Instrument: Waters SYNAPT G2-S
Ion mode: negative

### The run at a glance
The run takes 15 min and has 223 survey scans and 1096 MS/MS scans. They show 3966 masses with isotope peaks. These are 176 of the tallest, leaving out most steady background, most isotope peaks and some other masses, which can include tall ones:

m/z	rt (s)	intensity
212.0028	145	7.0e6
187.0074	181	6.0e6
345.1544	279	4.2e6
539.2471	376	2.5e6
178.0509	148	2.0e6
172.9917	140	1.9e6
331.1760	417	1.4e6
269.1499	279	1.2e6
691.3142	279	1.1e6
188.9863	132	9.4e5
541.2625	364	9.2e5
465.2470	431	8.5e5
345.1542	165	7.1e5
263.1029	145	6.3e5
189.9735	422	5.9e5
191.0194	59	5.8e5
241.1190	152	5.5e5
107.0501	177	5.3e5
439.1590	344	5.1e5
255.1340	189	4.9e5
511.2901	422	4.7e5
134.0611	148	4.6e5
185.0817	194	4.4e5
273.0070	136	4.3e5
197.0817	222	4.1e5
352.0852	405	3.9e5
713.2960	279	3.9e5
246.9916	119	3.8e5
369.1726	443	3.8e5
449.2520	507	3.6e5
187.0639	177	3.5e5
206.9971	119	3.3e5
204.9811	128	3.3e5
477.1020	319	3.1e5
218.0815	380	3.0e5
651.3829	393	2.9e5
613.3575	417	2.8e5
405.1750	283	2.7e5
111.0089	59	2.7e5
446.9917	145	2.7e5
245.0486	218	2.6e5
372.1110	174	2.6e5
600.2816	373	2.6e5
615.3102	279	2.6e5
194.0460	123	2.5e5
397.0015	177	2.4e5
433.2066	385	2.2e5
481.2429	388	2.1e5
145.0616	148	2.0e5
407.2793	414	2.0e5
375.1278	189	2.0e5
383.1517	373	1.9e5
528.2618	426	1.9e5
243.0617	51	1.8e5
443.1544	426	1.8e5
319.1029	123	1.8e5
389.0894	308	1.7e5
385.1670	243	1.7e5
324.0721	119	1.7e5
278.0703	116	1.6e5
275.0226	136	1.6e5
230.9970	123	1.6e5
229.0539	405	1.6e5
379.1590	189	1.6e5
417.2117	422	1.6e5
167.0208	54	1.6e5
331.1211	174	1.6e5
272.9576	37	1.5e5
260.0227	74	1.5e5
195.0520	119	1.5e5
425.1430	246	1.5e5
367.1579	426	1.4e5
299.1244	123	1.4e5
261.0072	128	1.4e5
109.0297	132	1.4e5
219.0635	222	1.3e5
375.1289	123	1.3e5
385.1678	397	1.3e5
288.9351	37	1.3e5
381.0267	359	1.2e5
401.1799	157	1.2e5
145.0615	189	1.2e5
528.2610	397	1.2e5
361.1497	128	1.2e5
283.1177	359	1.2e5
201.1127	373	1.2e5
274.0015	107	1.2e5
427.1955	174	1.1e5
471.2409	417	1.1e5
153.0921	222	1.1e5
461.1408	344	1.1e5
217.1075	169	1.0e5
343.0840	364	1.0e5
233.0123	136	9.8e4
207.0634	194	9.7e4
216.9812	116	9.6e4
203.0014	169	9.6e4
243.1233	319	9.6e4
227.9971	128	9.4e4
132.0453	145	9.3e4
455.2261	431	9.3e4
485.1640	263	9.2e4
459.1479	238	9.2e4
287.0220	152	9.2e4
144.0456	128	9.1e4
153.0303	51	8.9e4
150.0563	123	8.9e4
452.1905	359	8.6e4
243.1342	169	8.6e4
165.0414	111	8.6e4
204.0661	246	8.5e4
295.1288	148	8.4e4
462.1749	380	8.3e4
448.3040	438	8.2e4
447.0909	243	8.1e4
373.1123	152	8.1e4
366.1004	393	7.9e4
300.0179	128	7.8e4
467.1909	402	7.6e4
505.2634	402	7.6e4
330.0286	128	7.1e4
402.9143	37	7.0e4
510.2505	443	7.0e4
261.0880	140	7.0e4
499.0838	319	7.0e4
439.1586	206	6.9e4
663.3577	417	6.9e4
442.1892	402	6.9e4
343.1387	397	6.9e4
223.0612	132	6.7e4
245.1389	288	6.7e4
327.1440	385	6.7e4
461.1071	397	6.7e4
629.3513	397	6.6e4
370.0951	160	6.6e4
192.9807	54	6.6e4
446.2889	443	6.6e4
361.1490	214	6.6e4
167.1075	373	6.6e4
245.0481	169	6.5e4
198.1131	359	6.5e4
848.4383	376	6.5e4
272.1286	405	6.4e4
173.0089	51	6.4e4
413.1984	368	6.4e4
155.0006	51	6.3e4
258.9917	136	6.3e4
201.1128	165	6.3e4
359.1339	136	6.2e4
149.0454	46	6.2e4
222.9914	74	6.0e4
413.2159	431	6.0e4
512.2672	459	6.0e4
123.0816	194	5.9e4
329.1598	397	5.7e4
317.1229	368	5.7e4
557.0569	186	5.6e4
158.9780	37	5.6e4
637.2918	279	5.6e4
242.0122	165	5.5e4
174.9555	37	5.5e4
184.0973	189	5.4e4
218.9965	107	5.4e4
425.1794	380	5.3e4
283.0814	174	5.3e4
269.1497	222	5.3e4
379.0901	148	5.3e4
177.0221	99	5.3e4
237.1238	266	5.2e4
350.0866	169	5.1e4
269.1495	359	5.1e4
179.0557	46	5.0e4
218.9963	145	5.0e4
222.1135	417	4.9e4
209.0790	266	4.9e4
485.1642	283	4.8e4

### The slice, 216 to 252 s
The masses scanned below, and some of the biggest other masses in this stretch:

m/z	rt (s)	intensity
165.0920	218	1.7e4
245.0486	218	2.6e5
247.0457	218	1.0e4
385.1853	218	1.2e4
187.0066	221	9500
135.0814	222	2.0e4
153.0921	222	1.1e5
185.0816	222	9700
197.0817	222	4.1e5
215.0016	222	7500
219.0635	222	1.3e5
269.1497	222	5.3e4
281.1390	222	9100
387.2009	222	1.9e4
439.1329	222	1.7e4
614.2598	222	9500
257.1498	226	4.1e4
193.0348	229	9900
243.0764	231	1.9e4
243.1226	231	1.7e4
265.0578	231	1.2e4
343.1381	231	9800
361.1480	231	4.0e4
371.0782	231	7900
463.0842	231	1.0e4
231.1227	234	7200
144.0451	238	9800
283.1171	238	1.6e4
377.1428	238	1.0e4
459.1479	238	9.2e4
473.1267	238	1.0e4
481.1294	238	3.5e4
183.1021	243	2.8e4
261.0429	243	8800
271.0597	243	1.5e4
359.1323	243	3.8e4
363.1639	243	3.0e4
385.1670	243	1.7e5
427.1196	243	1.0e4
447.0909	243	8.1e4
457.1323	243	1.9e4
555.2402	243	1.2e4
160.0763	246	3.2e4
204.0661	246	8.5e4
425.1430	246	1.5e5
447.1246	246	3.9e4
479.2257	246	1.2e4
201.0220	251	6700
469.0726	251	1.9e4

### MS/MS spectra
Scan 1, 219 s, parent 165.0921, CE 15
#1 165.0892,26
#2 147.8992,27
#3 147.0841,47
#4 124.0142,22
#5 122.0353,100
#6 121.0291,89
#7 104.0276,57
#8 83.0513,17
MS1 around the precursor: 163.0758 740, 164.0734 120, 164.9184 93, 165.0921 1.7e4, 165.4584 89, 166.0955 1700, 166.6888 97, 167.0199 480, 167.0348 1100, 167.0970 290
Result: C10H13O2-; most likely C10H14O2 as [M-H]-. No structure assigned.

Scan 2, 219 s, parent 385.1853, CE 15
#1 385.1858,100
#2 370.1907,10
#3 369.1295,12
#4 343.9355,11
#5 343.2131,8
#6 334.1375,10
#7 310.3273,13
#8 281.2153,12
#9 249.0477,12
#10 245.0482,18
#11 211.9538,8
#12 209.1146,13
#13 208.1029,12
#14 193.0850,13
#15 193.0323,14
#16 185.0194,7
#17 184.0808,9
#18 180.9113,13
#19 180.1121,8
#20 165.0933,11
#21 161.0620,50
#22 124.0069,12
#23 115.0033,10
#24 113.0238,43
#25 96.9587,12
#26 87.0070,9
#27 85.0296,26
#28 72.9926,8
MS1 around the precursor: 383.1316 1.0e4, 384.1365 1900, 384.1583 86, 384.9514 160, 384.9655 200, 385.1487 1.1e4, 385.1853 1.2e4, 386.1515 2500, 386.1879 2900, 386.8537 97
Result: Tentative composition C19H29O8-. This scan alone may not settle the call. The spectrum may be mixed.

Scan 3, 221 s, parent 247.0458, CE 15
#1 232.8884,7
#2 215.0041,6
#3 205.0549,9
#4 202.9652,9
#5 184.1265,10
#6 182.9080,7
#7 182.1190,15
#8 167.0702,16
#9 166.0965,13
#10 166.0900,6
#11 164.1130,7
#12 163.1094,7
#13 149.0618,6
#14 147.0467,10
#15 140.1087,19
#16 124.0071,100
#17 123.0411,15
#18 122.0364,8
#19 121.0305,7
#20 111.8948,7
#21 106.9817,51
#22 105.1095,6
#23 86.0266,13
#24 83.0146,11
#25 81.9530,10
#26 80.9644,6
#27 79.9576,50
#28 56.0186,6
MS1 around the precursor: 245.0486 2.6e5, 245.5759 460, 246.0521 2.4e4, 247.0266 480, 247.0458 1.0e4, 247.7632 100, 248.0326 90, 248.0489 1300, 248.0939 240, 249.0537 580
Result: The ion is C10H13O5S-. The selected precursor is its M+2 isotope peak.

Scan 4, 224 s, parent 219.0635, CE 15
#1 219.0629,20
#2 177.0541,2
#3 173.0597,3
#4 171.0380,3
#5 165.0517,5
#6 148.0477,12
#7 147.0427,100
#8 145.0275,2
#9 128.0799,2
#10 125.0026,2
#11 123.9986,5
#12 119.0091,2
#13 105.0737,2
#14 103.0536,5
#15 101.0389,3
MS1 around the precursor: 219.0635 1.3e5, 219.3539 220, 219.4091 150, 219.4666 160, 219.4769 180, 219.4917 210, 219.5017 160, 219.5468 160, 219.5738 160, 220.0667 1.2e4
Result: C10H12NaO4-; most likely C10H14O4 as [M+Na-2H]-. No structure assigned. Another ion of the same compound would help confirm this.
Fragment ions: 147.0427: C7H8NaO2- (loss of C3H4O2); 219.0629: C10H12NaO4- (precursor)

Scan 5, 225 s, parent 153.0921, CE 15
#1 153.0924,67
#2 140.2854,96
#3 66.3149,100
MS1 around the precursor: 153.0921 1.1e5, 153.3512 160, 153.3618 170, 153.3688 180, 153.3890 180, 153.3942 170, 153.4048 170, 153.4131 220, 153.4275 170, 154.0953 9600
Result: The ion is C9H13O2-. May be an in-source fragment. Some main peaks are unassigned, so the spectrum may be mixed.

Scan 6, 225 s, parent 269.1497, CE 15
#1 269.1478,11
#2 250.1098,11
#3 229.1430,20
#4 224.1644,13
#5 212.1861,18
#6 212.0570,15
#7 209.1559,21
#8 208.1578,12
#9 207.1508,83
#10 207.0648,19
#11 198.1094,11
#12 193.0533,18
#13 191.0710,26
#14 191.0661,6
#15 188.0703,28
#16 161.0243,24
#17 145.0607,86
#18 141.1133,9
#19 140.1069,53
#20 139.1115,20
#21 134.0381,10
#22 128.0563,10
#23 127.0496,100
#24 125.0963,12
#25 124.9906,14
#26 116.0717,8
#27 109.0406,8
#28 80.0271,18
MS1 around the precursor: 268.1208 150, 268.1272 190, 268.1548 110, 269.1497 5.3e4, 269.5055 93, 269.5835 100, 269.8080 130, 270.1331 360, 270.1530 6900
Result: C13H21N2O4-; most likely C13H22N2O4 as [M-H]-. No structure assigned. Class: Carboxylic acids and derivatives. This scan alone may not settle the call.
Fragment ions: 109.0406: C5H5N2O-; 116.0717: C5H10NO2-; 125.0963: C8H13O-; 139.1115: C9H15O-; 140.1069: C8H14NO-; 145.0607: C5H9N2O3-; 188.0703: C11H10NO2-; 191.0710: C11H11O3-; 207.1508: C12H19N2O- (loss of CH2O3); 229.1430: C12H21O4- (loss of CN2); 269.1478: C13H21N2O4- (precursor)

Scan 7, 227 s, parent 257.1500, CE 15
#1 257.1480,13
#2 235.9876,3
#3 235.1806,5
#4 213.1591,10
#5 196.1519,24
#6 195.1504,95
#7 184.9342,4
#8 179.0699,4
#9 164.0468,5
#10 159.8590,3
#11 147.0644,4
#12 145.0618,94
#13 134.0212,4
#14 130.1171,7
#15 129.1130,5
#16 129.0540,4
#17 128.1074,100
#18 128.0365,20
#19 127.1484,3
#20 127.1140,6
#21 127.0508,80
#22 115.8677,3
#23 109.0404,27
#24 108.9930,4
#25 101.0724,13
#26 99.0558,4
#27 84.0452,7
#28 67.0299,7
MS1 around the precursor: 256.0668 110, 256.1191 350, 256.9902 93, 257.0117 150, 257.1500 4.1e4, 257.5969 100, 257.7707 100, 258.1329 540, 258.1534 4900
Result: [M-H]- of C12H22N2O4, probably Gln-C7:0, CCCCCCC(=O)NC(CCC(N)=O)C(=O)O. Class: Carboxylic acids and derivatives.
Possible structures for C12H22N2O4 [M-H]- (probability): Gln-C7:0, CCCCCCC(=O)NC(CCC(N)=O)C(=O)O (0.73); 4-methylhexanoylglutamine, CCC(C)CCC(=O)NC(CCC(N)=O)C(=O)O (0.05); something else (0.22)
Fragment ions: 67.0299: C3H3N2-; 84.0452: C4H6NO-; 101.0724: C4H9N2O-; 109.0404: C5H5N2O-; 127.0508: C5H7N2O2-; 127.1140: C8H15O-; 128.0365: C5H6NO3-; 128.1074: C7H14NO-; 145.0618: C5H9N2O3-; 195.1504: C11H19N2O- (loss of CH2O3); 257.1480: C12H21N2O4- (precursor)

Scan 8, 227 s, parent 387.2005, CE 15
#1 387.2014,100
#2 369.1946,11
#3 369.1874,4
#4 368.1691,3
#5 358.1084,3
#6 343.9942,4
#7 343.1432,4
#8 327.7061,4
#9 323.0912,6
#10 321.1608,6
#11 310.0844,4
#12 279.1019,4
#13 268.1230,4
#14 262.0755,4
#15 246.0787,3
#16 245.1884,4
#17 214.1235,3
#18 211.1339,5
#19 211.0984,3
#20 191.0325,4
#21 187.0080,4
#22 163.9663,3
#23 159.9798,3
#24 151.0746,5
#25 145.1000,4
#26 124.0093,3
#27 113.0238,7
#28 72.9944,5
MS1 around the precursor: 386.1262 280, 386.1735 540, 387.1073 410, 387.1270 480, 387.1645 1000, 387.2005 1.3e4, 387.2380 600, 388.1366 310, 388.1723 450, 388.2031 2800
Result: Tentative composition C19H31O8-. This scan alone may not settle the call.

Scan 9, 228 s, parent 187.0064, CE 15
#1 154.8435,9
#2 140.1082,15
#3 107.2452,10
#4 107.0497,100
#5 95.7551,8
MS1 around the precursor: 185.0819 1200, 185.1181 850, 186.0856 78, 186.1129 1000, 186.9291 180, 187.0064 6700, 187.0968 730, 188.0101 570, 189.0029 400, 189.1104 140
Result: C7H7O4S-; most likely C7H8O4S as [M-H]-. No structure assigned.
Possible structures for C7H8O4S [M-H]- (probability): p-Cresol sulfate, Cc1ccc(OS(=O)(=O)O)cc1 (0.34); o-cresol sulfate, Cc1ccccc1OS(=O)(=O)O (0.04); something else (0.62)
Fragment ions: 107.0497: C7H7O- (loss of SO3)

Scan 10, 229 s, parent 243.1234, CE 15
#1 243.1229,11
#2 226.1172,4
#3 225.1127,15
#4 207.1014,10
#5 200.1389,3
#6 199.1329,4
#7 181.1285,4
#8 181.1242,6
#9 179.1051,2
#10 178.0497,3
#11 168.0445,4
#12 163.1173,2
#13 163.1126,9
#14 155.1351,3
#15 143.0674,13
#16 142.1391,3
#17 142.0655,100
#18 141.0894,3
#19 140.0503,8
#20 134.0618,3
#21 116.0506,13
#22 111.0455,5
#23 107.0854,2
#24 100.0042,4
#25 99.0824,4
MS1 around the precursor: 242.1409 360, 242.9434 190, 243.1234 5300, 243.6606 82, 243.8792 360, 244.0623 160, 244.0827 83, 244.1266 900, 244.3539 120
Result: The ion is C12H19O5-. This scan alone may not settle the call. Some main peaks are unassigned, so the spectrum may be mixed.

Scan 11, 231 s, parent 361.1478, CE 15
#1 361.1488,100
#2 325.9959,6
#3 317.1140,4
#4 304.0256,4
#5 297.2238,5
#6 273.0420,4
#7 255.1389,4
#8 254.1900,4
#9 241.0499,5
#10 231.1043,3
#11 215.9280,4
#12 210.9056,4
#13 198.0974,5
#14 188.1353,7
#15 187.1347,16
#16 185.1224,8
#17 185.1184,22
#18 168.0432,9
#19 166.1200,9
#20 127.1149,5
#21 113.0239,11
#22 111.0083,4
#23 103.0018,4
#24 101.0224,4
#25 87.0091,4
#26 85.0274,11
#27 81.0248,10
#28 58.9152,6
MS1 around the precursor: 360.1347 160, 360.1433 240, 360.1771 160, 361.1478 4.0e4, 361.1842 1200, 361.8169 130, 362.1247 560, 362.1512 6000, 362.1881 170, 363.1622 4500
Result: Tentative composition C16H25O9-. This scan alone may not settle the call.

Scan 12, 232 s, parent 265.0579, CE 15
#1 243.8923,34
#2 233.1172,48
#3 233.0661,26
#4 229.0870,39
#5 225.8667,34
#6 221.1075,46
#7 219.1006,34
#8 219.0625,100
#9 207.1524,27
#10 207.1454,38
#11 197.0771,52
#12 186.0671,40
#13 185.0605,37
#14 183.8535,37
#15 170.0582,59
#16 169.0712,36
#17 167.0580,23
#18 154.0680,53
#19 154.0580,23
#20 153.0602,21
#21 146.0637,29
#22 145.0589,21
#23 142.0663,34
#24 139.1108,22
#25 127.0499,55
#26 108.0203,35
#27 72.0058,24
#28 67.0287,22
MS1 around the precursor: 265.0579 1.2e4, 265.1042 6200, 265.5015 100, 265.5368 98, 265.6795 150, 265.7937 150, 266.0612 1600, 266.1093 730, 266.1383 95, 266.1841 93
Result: Tentative composition C13H10N2NaO3-. Another ion of the same compound would help confirm this. Some main peaks are unassigned, so the spectrum may be mixed.

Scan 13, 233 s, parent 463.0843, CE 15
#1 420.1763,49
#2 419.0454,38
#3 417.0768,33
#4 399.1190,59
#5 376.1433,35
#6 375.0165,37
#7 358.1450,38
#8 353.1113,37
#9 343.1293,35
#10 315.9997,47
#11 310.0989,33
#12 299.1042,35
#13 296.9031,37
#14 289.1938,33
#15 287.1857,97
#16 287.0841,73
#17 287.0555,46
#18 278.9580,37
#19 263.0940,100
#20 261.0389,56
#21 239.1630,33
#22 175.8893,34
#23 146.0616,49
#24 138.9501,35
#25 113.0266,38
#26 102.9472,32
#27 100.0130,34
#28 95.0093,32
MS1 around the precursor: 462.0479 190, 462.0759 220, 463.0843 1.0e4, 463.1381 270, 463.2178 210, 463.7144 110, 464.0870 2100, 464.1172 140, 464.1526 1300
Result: Tentative composition C21H19O12-. This scan alone may not settle the call. Some main peaks are unassigned, so the spectrum may be mixed.

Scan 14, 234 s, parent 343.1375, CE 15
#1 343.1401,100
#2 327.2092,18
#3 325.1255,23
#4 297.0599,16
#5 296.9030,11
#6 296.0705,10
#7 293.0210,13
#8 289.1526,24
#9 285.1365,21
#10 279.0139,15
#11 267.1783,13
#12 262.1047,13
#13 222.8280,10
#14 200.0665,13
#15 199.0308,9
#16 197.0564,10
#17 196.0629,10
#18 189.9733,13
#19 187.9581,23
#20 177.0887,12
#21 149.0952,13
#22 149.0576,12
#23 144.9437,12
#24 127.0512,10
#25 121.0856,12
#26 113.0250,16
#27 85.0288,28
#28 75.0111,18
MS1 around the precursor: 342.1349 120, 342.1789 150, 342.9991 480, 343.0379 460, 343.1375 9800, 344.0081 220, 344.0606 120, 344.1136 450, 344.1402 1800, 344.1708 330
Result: Tentative composition C16H23O8-. This scan alone may not settle the call.

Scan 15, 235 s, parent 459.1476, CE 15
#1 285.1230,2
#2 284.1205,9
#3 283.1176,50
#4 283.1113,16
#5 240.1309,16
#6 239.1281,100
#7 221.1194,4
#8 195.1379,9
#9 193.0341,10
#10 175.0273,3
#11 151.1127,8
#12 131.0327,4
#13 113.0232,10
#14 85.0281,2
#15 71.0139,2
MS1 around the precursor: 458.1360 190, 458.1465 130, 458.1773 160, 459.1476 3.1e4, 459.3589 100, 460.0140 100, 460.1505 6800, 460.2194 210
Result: Tentative composition C20H27O12-. This scan alone may not settle the call.
Fragment ions: 113.0232: C5H5O3-; 151.1127: C10H15O-; 193.0341: C6H9O7-; 195.1379: C12H19O2-; 239.1281: C13H19O4-; 283.1176: C14H19O6-

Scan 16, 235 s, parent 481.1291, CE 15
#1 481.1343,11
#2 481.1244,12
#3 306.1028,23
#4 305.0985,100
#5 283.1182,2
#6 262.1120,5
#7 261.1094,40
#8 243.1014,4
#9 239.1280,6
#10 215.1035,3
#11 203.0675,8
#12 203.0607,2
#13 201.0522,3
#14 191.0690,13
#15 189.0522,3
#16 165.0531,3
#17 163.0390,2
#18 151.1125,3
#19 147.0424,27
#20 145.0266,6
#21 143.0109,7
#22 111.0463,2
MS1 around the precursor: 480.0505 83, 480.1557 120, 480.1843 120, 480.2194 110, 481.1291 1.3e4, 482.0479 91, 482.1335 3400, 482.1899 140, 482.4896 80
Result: Tentative composition C20H26NaO12-. Another ion of the same compound would help confirm this.
Fragment ions: 143.0109: C7H4NaO2-; 145.0266: C7H6NaO2-; 147.0424: C7H8NaO2-; 191.0690: C9H12NaO3-; 203.0675: C10H12NaO3-; 261.1094: C13H18NaO4-; 305.0985: C14H18NaO6-; 481.1343: C20H26NaO12- (precursor)

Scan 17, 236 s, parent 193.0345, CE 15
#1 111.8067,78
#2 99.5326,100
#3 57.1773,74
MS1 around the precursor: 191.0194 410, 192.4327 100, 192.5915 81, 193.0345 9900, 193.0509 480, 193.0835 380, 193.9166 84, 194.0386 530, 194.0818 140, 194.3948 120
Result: Tentative composition C6H9O7-. This scan alone may not settle the call. Some main peaks are unassigned, so the spectrum may be mixed.

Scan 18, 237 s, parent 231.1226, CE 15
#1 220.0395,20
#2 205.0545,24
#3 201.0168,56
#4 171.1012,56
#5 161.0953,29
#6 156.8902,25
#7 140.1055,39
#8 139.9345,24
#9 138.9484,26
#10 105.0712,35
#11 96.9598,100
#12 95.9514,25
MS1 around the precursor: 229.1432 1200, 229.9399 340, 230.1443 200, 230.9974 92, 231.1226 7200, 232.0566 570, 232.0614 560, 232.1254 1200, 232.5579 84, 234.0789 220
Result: Mass differences fit C2H4O2 to 171.1012.

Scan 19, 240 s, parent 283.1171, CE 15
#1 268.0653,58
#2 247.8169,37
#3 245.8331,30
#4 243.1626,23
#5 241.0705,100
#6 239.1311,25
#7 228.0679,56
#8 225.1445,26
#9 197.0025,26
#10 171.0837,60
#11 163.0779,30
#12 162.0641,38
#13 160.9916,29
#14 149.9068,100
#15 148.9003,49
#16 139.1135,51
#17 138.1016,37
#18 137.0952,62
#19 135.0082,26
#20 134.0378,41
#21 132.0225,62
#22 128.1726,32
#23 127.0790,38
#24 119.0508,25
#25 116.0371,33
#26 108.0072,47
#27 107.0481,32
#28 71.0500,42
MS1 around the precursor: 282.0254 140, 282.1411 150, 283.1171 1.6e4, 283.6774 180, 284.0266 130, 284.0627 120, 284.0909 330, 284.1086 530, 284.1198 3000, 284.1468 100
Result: Elutes with scan 15, which has this ion among its fragments, so it may be a piece broken off in the ion source. Without that clue: Tentative composition C14H19O6-. May be an in-source fragment. Some main peaks are unassigned, so the spectrum may be mixed.

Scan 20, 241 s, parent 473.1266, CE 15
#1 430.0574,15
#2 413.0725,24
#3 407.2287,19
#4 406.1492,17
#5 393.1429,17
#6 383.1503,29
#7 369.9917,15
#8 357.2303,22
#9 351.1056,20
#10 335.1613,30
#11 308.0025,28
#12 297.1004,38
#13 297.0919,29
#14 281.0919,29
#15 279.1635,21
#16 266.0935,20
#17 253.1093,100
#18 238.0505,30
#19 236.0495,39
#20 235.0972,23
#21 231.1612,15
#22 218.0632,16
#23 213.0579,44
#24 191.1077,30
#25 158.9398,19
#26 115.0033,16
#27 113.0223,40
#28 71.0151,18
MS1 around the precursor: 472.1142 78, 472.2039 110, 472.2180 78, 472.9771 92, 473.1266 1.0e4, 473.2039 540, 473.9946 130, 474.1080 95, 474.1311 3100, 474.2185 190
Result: Tentative composition C18H24F3O11-. Another ion of the same compound would help confirm this.
Fragment ions: 71.0151: C3H3O2-; 115.0033: C4H3O4-; 231.1612: C12H23O4-; 351.1056: C15H18F3O6-; 413.0725: C15H16F3O10- (loss of C3H8O)

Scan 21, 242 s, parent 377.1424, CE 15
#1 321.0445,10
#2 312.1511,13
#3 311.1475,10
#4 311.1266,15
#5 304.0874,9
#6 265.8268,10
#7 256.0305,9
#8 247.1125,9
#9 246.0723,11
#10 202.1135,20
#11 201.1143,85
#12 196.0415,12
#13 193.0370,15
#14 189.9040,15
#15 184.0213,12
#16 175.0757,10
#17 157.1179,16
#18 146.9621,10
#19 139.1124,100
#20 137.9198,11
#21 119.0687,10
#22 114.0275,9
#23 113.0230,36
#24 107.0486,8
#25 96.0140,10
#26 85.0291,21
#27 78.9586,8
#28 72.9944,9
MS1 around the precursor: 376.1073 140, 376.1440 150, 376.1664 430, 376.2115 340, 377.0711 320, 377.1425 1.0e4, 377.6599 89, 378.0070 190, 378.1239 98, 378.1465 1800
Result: Tentative composition C16H25O10-. Another ion of the same compound would help confirm this.
Fragment ions: 72.9944: C2HO3-; 85.0291: C4H5O2-; 139.1124: C9H15O-; 175.0757: C11H11O2-; 193.0370: C6H9O7-; 201.1143: C10H17O4-

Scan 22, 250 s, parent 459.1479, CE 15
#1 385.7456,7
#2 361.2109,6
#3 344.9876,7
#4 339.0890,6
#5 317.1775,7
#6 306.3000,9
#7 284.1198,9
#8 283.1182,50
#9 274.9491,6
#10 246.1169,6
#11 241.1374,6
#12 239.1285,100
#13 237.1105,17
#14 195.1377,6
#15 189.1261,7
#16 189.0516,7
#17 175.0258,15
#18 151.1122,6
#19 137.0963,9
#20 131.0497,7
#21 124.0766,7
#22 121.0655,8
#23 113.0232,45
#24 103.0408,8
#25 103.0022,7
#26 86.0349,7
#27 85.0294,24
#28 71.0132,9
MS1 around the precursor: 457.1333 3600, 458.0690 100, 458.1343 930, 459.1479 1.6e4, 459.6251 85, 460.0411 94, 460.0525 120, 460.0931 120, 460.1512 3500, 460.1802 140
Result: Tentative composition C20H27O12-. This scan alone may not settle the call.
Fragment ions: 71.0132: C3H3O2-; 85.0294: C4H5O2-; 103.0408: C4H7O3-; 113.0232: C5H5O3-; 121.0655: C8H9O-; 131.0497: C9H7O-; 137.0963: C9H13O-; 151.1122: C10H15O-; 175.0258: C6H7O6-; 195.1377: C12H19O2-; 239.1285: C13H19O4-; 283.1182: C14H19O6-; 339.0890: C19H15O6-

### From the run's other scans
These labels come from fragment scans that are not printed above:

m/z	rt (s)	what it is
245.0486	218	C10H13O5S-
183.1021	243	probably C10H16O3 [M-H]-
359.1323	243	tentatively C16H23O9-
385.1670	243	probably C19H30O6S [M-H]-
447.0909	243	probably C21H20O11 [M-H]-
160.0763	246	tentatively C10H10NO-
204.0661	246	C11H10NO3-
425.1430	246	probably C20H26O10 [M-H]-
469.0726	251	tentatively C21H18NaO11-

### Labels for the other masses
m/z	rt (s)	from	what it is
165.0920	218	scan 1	probably C10H14O2 [M-H]-
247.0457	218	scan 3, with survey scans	probably an isotope peak of 245.0486
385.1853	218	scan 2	tentatively C19H29O8- (the spectrum may be mixed)
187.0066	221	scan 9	probably C7H8O4S [M-H]-
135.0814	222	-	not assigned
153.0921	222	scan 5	probably C9H13O2- (the spectrum may be mixed)
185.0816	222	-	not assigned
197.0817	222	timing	probably [M-H]- of the molecule that gives 219.0635 (C10H14O4)
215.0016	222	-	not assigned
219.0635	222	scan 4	probably C10H14O4 [M+Na-2H]-
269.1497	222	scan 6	probably C13H22N2O4 [M-H]-
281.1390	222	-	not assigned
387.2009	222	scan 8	tentatively C19H31O8-
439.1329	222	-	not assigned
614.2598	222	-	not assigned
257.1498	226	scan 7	likely Gln-C7:0, C12H22N2O4 [M-H]-
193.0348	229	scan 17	tentatively C6H9O7- (the spectrum may be mixed)
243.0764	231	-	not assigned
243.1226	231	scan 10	probably C12H19O5- (the spectrum may be mixed)
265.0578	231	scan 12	tentatively C13H10N2NaO3- (the spectrum may be mixed)
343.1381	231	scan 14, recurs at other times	tentatively C16H23O8- (perhaps background, or a peak's tail)
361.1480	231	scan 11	tentatively C16H25O9-
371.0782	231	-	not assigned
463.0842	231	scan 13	tentatively C21H19O12- (the spectrum may be mixed)
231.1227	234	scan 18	not assigned
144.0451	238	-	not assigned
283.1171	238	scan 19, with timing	C14H19O6-, probably an in-source fragment of the molecule that gives 459.1479 (tentatively C20H27O12-)
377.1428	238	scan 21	tentatively C16H25O10-
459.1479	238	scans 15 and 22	tentatively C20H27O12-
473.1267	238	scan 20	tentatively C18H24F3O11-
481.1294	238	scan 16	tentatively C20H26NaO12-
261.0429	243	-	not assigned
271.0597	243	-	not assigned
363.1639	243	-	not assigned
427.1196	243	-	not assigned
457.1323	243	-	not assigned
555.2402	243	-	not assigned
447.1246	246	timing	probably [M+Na-2H]- of the molecule that gives 425.1430 (C20H26O10)
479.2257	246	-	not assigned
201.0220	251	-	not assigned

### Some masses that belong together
- At 222 s, 2 masses probably come from one molecule, C10H14O4: 219.0635 [M+Na-2H]- and 197.0817 [M-H]-.
- At 246 s, 2 masses probably come from one molecule, C20H26O10: 425.1430 [M-H]- and 447.1246 [M+Na-2H]-.